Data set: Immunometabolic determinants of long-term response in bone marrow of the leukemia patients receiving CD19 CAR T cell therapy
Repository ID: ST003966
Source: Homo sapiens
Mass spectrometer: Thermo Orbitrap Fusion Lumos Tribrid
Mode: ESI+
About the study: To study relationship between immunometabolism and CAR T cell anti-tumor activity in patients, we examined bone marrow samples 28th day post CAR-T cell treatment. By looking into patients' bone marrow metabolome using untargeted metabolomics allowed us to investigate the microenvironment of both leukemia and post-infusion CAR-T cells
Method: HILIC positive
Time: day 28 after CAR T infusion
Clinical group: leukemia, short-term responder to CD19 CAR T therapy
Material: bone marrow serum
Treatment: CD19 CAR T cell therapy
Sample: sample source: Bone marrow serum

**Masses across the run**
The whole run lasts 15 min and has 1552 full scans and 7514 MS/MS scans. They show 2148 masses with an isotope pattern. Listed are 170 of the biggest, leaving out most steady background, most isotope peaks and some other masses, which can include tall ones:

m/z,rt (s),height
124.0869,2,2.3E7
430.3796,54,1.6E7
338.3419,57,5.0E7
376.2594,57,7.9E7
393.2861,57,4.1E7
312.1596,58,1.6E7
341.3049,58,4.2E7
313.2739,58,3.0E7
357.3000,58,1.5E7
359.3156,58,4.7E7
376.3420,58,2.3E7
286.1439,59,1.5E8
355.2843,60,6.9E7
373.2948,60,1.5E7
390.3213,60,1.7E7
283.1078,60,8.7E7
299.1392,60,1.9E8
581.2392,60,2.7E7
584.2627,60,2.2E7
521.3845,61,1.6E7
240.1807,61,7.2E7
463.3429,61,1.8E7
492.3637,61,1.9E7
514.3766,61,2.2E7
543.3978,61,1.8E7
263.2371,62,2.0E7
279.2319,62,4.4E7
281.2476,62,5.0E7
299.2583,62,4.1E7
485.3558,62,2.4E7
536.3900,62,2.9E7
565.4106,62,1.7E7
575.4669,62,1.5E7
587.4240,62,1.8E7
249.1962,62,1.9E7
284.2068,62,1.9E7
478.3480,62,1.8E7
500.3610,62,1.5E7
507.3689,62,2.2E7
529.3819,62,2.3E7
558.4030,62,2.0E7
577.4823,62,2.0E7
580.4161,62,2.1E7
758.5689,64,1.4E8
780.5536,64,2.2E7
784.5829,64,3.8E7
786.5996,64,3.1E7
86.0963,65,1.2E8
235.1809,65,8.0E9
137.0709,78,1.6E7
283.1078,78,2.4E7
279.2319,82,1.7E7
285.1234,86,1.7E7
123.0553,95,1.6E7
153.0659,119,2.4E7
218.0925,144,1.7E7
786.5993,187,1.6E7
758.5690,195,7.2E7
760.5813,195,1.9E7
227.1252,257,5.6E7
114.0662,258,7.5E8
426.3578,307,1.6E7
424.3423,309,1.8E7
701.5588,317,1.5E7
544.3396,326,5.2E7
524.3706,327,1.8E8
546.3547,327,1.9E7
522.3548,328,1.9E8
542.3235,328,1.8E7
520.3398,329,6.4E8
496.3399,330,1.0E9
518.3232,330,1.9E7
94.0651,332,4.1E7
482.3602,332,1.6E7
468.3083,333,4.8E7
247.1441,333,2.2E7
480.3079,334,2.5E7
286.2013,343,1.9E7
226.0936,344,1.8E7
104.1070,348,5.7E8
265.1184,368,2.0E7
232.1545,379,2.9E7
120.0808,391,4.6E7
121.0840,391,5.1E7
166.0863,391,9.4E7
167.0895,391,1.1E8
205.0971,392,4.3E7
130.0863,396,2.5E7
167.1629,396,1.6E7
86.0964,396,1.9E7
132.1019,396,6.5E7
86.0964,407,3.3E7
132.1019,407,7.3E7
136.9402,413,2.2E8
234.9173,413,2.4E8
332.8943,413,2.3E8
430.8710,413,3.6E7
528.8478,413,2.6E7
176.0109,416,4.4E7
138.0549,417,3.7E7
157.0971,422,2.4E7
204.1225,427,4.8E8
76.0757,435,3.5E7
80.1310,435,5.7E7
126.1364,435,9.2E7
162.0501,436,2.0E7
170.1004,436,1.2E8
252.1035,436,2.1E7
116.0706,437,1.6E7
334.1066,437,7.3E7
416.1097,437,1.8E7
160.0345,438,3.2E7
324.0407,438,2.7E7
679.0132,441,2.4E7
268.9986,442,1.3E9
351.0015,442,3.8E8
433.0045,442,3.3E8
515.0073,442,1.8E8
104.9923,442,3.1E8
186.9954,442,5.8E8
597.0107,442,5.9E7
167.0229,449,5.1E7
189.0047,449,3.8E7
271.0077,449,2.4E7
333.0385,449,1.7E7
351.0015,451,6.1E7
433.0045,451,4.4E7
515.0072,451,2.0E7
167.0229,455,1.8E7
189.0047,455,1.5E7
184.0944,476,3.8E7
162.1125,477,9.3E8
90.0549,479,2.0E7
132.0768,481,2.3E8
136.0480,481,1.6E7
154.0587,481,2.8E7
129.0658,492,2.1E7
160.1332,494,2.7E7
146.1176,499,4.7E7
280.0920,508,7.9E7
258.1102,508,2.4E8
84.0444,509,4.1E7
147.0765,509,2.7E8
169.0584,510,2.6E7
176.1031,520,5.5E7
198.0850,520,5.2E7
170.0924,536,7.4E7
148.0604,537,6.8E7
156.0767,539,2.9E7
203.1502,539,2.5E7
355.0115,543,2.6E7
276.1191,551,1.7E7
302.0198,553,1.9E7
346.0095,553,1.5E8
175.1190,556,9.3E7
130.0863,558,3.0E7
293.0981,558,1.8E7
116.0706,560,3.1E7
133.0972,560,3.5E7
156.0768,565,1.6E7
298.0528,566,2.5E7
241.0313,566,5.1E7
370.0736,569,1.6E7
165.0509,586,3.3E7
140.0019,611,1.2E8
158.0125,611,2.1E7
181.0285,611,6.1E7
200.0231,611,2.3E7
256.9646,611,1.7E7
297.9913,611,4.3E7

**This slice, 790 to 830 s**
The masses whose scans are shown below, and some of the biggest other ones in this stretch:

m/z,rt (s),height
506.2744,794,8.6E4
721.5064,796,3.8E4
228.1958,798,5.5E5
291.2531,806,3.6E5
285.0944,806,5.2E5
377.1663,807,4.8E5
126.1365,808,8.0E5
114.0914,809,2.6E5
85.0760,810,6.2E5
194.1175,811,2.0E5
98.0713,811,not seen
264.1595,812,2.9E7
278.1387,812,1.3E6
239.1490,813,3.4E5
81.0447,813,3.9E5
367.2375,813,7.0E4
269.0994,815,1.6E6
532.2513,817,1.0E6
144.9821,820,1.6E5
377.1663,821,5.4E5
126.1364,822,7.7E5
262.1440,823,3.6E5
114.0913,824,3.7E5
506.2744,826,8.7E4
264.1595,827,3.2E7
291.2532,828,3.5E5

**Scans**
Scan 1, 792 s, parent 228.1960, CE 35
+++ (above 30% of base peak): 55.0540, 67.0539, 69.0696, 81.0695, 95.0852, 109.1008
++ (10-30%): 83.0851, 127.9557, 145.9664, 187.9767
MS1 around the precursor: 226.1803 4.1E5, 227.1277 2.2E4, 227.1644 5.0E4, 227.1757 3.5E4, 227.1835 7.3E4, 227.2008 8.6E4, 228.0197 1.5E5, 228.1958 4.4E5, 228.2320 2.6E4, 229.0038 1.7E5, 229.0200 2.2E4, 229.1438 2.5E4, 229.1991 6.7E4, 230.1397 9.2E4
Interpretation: Ion formula C13H26NO2+; adduct and structure open. Estimated probability 1.00.
Fragment ions:
  109.1008 C8H13+
  95.0852 C7H11+
  83.0851 C6H11+
  81.0695 C6H9+
  69.0696 C5H9+
  67.0539 C5H7+
  55.0540 C4H7+

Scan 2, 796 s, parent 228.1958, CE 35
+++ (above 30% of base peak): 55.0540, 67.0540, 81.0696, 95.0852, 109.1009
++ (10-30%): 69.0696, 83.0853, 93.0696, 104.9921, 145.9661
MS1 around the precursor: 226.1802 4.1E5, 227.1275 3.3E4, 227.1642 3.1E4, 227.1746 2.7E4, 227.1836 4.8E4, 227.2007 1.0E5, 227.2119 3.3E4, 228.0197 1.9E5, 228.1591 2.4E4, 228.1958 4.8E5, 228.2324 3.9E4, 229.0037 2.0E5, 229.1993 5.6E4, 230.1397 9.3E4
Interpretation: Ion formula C13H26NO2+; adduct and structure open. Estimated probability 1.00.
Possible structures for C13H25NO2 [M+H]+ (probability):
  13-aminotridec-8-enoic acid, NCCCCC=CCCCCCCC(=O)O, p=17%
  12-oxotridecanamide, CC(=O)CCCCCCCCCCC(N)=O, p=17%
  not listed, p=66%
Fragment ions:
  109.1009 C8H13+
  95.0852 C7H11+
  93.0696 C7H9+
  83.0853 C6H11+
  81.0696 C6H9+
  69.0696 C5H9+
  67.0540 C5H7+
  55.0540 C4H7+

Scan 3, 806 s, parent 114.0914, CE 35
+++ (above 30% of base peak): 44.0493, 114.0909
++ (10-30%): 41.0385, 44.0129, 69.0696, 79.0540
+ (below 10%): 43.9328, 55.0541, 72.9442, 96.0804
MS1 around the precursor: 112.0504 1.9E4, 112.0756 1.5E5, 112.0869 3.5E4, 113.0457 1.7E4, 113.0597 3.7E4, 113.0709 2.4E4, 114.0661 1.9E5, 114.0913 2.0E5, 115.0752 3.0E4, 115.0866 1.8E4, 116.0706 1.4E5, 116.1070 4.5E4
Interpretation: Likely Caprolactam, OC1=NCCCCC1 or a close isomer (C6H11NO, [M+H]+). Estimated probability 0.76. Likely class: Lactams. The spectrum may be mixed.
Possible structures for C6H11NO [M+H]+ (probability):
  Caprolactam, OC1=NCCCCC1, p=40%
  Cyclohexanone oxime, ON=C1CCCCC1, p=9%
  not listed, p=51%
Fragment ions:
  114.0909 precursor
  96.0804 C6H10N+ loss of H2O
  79.0540 C6H7+ loss of H2O + NH3
  69.0696 C5H9+ loss of CH3NO
  55.0541 C4H7+ loss of C2H5NO
  44.0493 C2H6N+ loss of C4H6O
  44.0129 CH2NO+ loss of C5H10
  41.0385 C3H5+ loss of C3H7NO

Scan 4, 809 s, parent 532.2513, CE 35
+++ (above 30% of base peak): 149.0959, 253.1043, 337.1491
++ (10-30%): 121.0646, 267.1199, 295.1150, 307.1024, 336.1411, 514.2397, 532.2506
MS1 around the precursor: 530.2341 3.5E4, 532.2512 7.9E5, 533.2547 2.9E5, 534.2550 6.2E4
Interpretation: Precursor loses H2O to 514.2397. Tentative formulas, best first: C26H39NNaO9+ 0.82. If right, neutral C26H39NO9, [M+Na]+. Under C26H39NNaO9+: fragment formulas: 514.2397 C26H37NNaO8+, 337.1491 C14H25O9+, 336.1411 C15H23NNaO6+, 295.1150 C13H20NaO6+, 267.1199 C12H20NaO5+, 253.1043 C11H18NaO5+, 149.0959 C10H13O+, 121.0646 C8H9O+. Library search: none.

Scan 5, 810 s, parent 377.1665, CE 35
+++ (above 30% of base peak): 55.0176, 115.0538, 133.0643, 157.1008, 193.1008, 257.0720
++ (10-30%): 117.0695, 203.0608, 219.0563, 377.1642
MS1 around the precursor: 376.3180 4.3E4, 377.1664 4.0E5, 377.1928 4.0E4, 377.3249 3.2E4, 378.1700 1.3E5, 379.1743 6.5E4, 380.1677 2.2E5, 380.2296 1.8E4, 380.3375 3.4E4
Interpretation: Ion formula probably C24H26O2P+.

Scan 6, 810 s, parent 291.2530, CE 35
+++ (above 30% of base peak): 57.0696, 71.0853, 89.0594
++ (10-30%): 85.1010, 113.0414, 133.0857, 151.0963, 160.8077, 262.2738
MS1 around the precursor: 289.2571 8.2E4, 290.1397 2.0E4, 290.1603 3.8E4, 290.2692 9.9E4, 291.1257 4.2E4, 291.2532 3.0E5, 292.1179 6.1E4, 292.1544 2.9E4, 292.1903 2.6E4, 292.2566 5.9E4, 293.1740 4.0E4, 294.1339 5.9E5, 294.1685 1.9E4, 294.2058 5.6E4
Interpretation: Likely 2-[2-(2-decoxyethoxy)ethoxy]ethanol, CCCCCCCCCCOCCOCCOCCO or a close isomer (C16H34O4, [M+H]+). Estimated probability 0.72. Likely class: Organooxygen compounds.
Fragment ions:
  151.0963 C6H15O4+
  85.1010 C6H13+
  71.0853 C5H11+
  57.0696 C4H9+

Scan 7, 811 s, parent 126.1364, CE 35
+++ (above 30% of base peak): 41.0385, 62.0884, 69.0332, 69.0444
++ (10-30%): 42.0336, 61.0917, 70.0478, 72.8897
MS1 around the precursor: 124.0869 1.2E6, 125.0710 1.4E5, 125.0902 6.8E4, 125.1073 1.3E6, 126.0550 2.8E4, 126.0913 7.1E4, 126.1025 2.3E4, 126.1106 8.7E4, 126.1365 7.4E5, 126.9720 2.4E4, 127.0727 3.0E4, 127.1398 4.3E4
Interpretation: No formula scored well. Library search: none.

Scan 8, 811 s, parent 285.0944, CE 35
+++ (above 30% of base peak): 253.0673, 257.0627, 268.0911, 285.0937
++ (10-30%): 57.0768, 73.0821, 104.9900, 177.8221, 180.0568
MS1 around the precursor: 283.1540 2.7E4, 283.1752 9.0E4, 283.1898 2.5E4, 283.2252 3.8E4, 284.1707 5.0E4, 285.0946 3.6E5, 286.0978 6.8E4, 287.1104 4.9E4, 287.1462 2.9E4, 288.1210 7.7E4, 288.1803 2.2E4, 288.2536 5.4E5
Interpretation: Precursor loses C2H4 to 257.0627, CH4O to 253.0673. Tentative formulas, best first: C17H17O2S+ 0.74; C11H18NaO7+ 0.17. If right, neutral C17H16O2S, [M+H]+. Under C17H17O2S+: fragments: 257.0627 C15H13O2S+, 253.0673 C16H13OS+. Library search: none.

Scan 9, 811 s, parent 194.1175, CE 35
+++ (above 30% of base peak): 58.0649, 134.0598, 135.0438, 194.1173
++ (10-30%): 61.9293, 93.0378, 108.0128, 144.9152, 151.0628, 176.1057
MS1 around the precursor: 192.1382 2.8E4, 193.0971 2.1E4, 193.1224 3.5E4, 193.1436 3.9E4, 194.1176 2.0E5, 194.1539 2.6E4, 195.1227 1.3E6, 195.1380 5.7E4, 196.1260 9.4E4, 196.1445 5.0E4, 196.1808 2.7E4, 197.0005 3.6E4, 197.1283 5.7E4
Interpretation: Precursor loses H2O to 176.1057, C3H9N to 135.0438. Small ions: 58.0649 C3H8N+. No formula scored well. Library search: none.

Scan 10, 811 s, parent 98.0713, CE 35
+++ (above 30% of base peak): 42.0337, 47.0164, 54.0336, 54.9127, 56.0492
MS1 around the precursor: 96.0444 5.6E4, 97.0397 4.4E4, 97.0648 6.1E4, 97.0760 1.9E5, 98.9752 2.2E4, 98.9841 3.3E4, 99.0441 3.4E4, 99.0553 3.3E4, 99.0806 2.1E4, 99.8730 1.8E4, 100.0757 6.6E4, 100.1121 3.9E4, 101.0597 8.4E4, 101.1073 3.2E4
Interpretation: C4H8N3+; most likely C4H7N3 as [M+H]+. No structure assigned. Estimated probability 0.91.
Fragment ions:
  56.0492 C3H6N+ loss of CH2N2
  54.0336 C3H4N+ loss of CH4N2
  42.0337 C2H4N+ loss of C2H4N2

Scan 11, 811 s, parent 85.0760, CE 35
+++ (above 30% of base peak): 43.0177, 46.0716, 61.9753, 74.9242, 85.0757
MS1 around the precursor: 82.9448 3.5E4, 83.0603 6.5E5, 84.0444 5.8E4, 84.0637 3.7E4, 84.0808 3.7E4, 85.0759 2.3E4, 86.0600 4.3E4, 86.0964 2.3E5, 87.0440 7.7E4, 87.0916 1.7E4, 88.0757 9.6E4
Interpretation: Ion formula probably C4H9N2+. Some main peaks are unassigned, so the spectrum may be mixed.

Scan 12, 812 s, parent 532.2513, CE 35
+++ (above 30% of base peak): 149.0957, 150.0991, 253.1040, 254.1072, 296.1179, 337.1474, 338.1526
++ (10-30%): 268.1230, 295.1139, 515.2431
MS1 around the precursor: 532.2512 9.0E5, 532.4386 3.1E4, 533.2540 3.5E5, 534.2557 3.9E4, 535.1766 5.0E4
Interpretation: Small ions: 149.0957 C10H13O+. No formula scored well. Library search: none.

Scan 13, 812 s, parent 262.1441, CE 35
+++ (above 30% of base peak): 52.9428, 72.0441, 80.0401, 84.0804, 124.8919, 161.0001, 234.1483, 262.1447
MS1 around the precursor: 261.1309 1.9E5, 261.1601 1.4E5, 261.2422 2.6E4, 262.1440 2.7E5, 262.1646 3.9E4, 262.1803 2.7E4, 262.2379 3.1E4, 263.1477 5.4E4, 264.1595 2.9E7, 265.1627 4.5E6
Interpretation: Ion formula probably C15H20NO3+. This scan alone may not settle the call. Estimated probability 0.71.
Fragment ions:
  262.1447 precursor
  234.1483 C14H20NO2+ loss of CO
  84.0804 C5H10N+
  72.0441 C3H6NO+

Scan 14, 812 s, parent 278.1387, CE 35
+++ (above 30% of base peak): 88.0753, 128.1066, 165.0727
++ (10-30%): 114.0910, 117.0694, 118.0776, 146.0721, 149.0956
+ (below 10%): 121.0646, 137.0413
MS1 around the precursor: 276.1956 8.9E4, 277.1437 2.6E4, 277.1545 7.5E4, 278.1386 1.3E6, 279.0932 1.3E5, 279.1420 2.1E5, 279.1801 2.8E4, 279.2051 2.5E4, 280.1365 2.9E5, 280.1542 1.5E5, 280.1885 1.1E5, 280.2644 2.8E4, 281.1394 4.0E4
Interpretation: C15H20NO4+; most likely C15H19NO4 as [M+H]+. No structure assigned. Estimated probability 0.91. Likely class: Carboxylic acids and derivatives. This scan alone may not settle the call.
Fragment ions:
  149.0956 C10H13O+
  146.0721 C10H10O+•
  128.1066 C7H14NO+
  121.0646 C8H9O+
  118.0776 C9H10+•
  117.0694 C9H9+
  114.0910 C6H12NO+
  88.0753 C4H10NO+

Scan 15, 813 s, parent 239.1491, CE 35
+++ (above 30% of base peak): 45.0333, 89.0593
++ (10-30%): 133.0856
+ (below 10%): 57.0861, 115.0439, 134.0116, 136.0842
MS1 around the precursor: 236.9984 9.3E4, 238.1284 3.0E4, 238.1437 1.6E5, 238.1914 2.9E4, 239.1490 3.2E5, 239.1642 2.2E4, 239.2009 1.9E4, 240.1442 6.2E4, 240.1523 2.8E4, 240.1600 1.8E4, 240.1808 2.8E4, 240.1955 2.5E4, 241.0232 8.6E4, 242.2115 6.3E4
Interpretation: Likely pentaethylene glycol, OCCOCCOCCOCCOCCO or a close isomer (C10H22O6, [M+H]+). Estimated probability 0.80. Likely class: Organooxygen compounds.
Possible structures for C10H22O6 [M+H]+ (probability):
  pentaethylene glycol, OCCOCCOCCOCCOCCO, p=49%
  not listed, p=51%
Fragment ions:
  133.0856 C6H13O3+
  89.0593 C4H9O2+
  45.0333 C2H5O+

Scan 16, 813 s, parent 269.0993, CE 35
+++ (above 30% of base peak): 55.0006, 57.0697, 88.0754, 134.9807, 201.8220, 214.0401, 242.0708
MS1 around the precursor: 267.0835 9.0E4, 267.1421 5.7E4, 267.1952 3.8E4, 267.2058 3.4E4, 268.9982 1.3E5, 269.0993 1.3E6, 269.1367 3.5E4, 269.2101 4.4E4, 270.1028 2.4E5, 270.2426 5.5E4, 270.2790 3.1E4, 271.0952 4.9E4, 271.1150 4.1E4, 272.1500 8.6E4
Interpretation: Ion formula C17H17OS+; adduct and structure open. This scan alone may not settle the call. Some main peaks are unassigned, so the spectrum may be mixed.

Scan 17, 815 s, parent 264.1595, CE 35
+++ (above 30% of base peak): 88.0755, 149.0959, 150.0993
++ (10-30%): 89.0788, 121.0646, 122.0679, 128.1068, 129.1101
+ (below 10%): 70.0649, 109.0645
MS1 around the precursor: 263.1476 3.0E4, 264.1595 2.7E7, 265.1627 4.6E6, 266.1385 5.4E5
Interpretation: C15H22NO3+; most likely C15H21NO3 as [M+H]+. No structure assigned. Estimated probability 0.96.
Possible structures for C15H21NO3 [M+H]+ (probability):
  1-(4-methoxyphenyl)-2-methyl-2-morpholin-4-ylpropan-1-one, COc1ccc(C(=O)C(C)(C)N2CCOCC2)cc1, p=27%
  1-(3-methoxyphenyl)-2-methyl-2-morpholin-4-ylpropan-1-one, COc1cccc(C(=O)C(C)(C)N2CCOCC2)c1, p=5%
  2-(4-methoxyphenyl)-2-methyl-1-morpholin-4-ylpropan-1-one, COc1ccc(C(C)(C)C(=O)N2CCOCC2)cc1, p=4%
  not listed, p=64%
Fragment ions:
  149.0959 C10H13O+
  128.1068 C7H14NO+
  121.0646 C8H9O+
  109.0645 C7H9O+
  88.0755 C4H10NO+
  70.0649 C4H8N+

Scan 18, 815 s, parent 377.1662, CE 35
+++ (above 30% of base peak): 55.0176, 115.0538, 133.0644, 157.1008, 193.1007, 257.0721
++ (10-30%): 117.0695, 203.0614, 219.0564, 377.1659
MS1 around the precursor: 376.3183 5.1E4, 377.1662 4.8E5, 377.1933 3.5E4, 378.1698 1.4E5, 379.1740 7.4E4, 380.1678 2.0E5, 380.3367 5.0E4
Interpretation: Ion formula probably C24H26O2P+.

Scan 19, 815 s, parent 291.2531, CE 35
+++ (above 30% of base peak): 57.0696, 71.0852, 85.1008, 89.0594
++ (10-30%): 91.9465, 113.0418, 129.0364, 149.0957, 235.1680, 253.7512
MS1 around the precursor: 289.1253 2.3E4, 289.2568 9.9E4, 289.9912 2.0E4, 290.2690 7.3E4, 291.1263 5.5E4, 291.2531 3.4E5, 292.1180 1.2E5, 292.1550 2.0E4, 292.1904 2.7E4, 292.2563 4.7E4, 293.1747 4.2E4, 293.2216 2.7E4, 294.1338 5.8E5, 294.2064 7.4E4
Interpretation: [M+H]+ of C16H34O4; a weak lead is 2-[2-(2-decoxyethoxy)ethoxy]ethanol, CCCCCCCCCCOCCOCCOCCO or something close to it. Estimated probability 0.70. Likely class: Organooxygen compounds.
Fragment ions:
  85.1008 C6H13+
  71.0852 C5H11+
  57.0696 C4H9+

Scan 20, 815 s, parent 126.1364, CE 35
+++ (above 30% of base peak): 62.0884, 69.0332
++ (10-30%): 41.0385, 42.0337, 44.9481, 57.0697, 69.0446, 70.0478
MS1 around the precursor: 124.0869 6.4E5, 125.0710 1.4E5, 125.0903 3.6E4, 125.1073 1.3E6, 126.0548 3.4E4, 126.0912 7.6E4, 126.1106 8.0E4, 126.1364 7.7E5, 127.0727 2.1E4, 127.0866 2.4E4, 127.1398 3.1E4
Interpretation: No formula scored well. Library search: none.

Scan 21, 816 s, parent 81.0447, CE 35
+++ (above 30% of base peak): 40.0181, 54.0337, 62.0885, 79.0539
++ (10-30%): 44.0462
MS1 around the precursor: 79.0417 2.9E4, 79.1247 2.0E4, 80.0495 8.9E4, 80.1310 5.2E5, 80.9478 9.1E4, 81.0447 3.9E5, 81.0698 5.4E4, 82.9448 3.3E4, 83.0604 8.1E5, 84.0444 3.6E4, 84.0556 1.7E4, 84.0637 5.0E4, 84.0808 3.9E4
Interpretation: Ion formula C4H5N2+; adduct and structure open. Some main peaks are unassigned, so the spectrum may be mixed.

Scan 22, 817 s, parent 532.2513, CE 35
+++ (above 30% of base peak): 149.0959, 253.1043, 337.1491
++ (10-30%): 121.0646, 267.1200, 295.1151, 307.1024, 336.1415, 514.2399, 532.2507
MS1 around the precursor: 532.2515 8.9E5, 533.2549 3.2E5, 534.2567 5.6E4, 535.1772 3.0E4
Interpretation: Precursor loses H2O to 514.2399. Tentative formulas, best first: C26H39NNaO9+ 0.74. If right, neutral C26H39NO9, [M+Na]+. Under C26H39NNaO9+: fragment formulas: 514.2399 C26H37NNaO8+, 337.1491 C14H25O9+, 336.1415 C15H23NNaO6+, 295.1151 C13H20NaO6+, 267.1200 C12H20NaO5+, 253.1043 C11H18NaO5+, 149.0959 C10H13O+, 121.0646 C8H9O+. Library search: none.

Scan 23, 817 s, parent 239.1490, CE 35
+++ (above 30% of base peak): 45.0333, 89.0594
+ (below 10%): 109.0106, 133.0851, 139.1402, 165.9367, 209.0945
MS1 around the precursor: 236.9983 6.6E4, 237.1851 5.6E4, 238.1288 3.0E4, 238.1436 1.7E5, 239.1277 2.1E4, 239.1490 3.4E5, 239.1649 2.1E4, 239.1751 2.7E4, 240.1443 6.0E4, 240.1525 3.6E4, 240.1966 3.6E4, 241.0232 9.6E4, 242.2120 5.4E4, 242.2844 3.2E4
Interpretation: Likely pentaethylene glycol, OCCOCCOCCOCCOCCO or a close isomer (C10H22O6, [M+H]+). Estimated probability 0.80. Likely class: Organooxygen compounds.
Possible structures for C10H22O6 [M+H]+ (probability):
  pentaethylene glycol, OCCOCCOCCOCCOCCO, p=49%
  not listed, p=51%
Fragment ions:
  133.0851 C6H13O3+
  89.0594 C4H9O2+
  45.0333 C2H5O+

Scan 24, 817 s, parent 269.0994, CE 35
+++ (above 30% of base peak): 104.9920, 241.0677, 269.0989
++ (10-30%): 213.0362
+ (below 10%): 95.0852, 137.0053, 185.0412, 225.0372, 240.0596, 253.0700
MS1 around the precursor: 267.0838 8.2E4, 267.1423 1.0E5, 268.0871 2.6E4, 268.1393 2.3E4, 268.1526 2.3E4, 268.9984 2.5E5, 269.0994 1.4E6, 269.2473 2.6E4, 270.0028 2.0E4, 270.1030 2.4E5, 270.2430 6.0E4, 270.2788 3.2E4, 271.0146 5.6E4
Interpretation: Ion formula C17H17OS+; adduct and structure open. Estimated probability 0.96. Likely class: Benzothiophenes.
Fragment ions:
  269.0989 precursor
  241.0677 C15H13OS+ loss of C2H4
  240.0596 C15H12OS+•
  213.0362 C13H9OS+ loss of C4H8
  185.0412 C12H9S+ loss of C5H8O
  137.0053 C7H5OS+
  95.0852 C7H11+

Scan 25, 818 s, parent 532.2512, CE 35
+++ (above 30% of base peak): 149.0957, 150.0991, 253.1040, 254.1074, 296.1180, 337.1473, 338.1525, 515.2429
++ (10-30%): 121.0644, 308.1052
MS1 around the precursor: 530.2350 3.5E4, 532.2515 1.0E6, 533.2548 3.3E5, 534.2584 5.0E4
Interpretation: Small ions: 149.0957 C10H13O+, 121.0644 C8H9O+. No formula scored well. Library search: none.

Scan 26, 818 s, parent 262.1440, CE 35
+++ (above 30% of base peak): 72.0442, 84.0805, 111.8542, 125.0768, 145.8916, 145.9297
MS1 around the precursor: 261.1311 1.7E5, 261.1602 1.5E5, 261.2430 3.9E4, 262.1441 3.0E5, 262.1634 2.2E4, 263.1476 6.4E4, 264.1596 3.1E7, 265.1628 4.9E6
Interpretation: Ion formula probably C15H20NO3+. This scan alone may not settle the call. Estimated probability 0.79.
Fragment ions:
  84.0805 C5H10N+
  72.0442 C3H6NO+

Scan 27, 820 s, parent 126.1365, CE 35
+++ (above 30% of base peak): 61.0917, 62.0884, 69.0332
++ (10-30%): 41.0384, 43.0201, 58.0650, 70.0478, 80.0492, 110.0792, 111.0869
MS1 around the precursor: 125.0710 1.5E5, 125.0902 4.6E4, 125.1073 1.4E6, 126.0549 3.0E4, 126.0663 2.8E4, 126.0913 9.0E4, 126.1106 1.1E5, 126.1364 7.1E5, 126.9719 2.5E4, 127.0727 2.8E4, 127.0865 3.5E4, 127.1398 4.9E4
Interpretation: No formula scored well. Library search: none.

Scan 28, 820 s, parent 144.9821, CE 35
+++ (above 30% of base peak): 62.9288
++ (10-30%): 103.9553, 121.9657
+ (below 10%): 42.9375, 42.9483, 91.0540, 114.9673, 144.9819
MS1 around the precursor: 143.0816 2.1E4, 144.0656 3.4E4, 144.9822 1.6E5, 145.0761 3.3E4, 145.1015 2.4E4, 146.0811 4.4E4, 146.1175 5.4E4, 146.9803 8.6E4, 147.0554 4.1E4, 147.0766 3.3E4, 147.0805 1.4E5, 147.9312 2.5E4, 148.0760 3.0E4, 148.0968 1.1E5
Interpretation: Likely inorganic or metal-containing ion. Estimated probability 0.80.

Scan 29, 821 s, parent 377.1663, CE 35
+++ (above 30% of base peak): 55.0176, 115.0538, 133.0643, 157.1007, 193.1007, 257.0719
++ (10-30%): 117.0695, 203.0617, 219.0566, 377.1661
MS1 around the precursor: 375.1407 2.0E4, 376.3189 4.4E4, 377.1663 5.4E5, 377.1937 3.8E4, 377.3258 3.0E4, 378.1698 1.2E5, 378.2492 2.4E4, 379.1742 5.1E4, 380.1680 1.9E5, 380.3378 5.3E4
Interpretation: Ion formula probably C24H26O2P+.

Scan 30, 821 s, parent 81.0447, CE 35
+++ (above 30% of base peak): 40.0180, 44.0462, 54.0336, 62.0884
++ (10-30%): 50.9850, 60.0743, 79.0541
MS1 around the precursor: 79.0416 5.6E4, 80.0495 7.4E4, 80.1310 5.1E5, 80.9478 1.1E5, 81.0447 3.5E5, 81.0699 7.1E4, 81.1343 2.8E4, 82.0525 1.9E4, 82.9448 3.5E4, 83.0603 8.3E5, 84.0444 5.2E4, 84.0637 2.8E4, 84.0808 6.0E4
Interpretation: Ion formula probably C4H5N2+. Some main peaks are unassigned, so the spectrum may be mixed.

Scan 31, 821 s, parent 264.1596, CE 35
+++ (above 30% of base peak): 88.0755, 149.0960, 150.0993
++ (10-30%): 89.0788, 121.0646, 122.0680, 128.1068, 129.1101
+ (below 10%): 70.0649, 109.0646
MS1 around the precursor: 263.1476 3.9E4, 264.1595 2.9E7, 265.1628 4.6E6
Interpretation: C15H22NO3+; most likely C15H21NO3 as [M+H]+. No structure assigned. Estimated probability 0.96.
Possible structures for C15H21NO3 [M+H]+ (probability):
  1-(4-methoxyphenyl)-2-methyl-2-morpholin-4-ylpropan-1-one, COc1ccc(C(=O)C(C)(C)N2CCOCC2)cc1, p=27%
  1-(3-methoxyphenyl)-2-methyl-2-morpholin-4-ylpropan-1-one, COc1cccc(C(=O)C(C)(C)N2CCOCC2)c1, p=5%
  2-(4-methoxyphenyl)-2-methyl-1-morpholin-4-ylpropan-1-one, COc1ccc(C(C)(C)C(=O)N2CCOCC2)cc1, p=4%
  not listed, p=64%
Fragment ions:
  149.0960 C10H13O+
  128.1068 C7H14NO+
  121.0646 C8H9O+
  109.0646 C7H9O+
  88.0755 C4H10NO+
  70.0649 C4H8N+

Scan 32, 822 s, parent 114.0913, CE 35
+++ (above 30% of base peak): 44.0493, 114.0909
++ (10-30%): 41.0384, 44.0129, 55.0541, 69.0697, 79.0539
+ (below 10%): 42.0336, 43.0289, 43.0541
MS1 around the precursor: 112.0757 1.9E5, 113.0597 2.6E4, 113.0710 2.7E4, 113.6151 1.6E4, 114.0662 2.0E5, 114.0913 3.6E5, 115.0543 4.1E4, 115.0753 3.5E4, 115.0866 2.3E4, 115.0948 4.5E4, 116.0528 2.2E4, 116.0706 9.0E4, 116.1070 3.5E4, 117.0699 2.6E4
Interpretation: Likely Caprolactam, OC1=NCCCCC1 or a close isomer (C6H11NO, [M+H]+). Estimated probability 0.77. Likely class: Lactams.
Possible structures for C6H11NO [M+H]+ (probability):
  Caprolactam, OC1=NCCCCC1, p=40%
  Cyclohexanone oxime, ON=C1CCCCC1, p=9%
  not listed, p=51%
Fragment ions:
  114.0909 precursor
  79.0539 C6H7+ loss of H2O + NH3
  69.0697 C5H9+ loss of CH3NO
  55.0541 C4H7+ loss of C2H5NO
  44.0493 C2H6N+ loss of C4H6O
  44.0129 CH2NO+ loss of C5H10
  43.0541 C3H7+ loss of C3H5NO
  42.0336 C2H4N+ loss of C4H8O
  41.0384 C3H5+ loss of C3H7NO

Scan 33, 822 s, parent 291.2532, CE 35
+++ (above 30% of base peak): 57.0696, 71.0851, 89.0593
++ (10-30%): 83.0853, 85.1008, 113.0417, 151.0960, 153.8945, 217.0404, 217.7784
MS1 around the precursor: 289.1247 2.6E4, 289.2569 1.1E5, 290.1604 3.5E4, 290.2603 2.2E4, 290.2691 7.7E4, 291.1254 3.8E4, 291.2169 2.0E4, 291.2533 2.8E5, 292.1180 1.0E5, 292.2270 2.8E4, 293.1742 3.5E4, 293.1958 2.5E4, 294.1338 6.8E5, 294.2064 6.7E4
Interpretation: Likely 2-[2-(2-decoxyethoxy)ethoxy]ethanol, CCCCCCCCCCOCCOCCOCCO or a close isomer (C16H34O4, [M+H]+). Estimated probability 0.70. Likely class: Organooxygen compounds.
Fragment ions:
  151.0960 C6H15O4+
  85.1008 C6H13+
  83.0853 C6H11+
  71.0851 C5H11+
  57.0696 C4H9+

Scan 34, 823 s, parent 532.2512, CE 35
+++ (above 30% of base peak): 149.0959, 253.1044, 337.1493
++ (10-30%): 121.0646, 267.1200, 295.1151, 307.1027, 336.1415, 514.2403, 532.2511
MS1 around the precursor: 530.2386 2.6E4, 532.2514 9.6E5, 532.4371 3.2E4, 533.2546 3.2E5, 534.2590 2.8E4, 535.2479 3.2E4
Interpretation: Small ions: 149.0959 C10H13O+, 121.0646 C8H9O+. No formula scored well. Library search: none.

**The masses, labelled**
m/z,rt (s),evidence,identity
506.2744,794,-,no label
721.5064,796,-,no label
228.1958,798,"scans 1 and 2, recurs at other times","C13H26NO2+ (perhaps background, or a peak's tail)"
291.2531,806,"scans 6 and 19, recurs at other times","likely 2-[2-(2-decoxyethoxy)ethoxy]ethanol or an isomer, C16H34O4 [M+H]+, usually a lab contaminant (perhaps background, or a peak's tail)"
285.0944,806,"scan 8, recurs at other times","no label (perhaps background, or a peak's tail)"
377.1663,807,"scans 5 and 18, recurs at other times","tentatively C24H26O2P+ (perhaps background, or a peak's tail)"
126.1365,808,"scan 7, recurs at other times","no label (perhaps background, or a peak's tail)"
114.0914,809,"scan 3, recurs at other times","likely Caprolactam or an isomer, C6H11NO [M+H]+ (the spectrum may be mixed), usually a lab contaminant (perhaps background, or a peak's tail)"
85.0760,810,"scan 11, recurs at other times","tentatively C4H9N2+ (the spectrum may be mixed) (perhaps background, or a peak's tail)"
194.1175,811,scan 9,no label
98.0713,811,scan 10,"probably C4H7N3 [M+H]+ (not in the survey scan, so doubtful)"
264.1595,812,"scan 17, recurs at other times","probably C15H21NO3 [M+H]+ (perhaps background, or a peak's tail)"
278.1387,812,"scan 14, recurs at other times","probably C15H19NO4 [M+H]+ (perhaps background, or a peak's tail)"
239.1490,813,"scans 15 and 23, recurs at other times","likely pentaethylene glycol or an isomer, C10H22O6 [M+H]+, usually a lab contaminant (perhaps background, or a peak's tail)"
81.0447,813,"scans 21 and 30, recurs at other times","probably C4H5N2+ (the spectrum may be mixed) (perhaps background, or a peak's tail)"
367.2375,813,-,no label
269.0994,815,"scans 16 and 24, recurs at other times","probably C17H17OS+ (the spectrum may be mixed) (perhaps background, or a peak's tail)"
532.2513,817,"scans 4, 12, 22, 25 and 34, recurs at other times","no label (perhaps background, or a peak's tail)"
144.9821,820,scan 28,probably an inorganic or metal-containing ion
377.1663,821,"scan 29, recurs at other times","tentatively C24H26O2P+ (perhaps background, or a peak's tail)"
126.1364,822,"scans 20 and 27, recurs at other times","no label (perhaps background, or a peak's tail)"
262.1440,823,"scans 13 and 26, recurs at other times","tentatively C15H20NO3+ (perhaps background, or a peak's tail)"
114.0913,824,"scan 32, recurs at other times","likely Caprolactam or an isomer, C6H11NO [M+H]+, usually a lab contaminant (perhaps background, or a peak's tail)"
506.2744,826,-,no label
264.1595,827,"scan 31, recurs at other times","probably C15H21NO3 [M+H]+ (perhaps background, or a peak's tail)"
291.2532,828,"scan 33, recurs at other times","likely 2-[2-(2-decoxyethoxy)ethoxy]ethanol or an isomer, C16H34O4 [M+H]+, usually a lab contaminant (perhaps background, or a peak's tail)"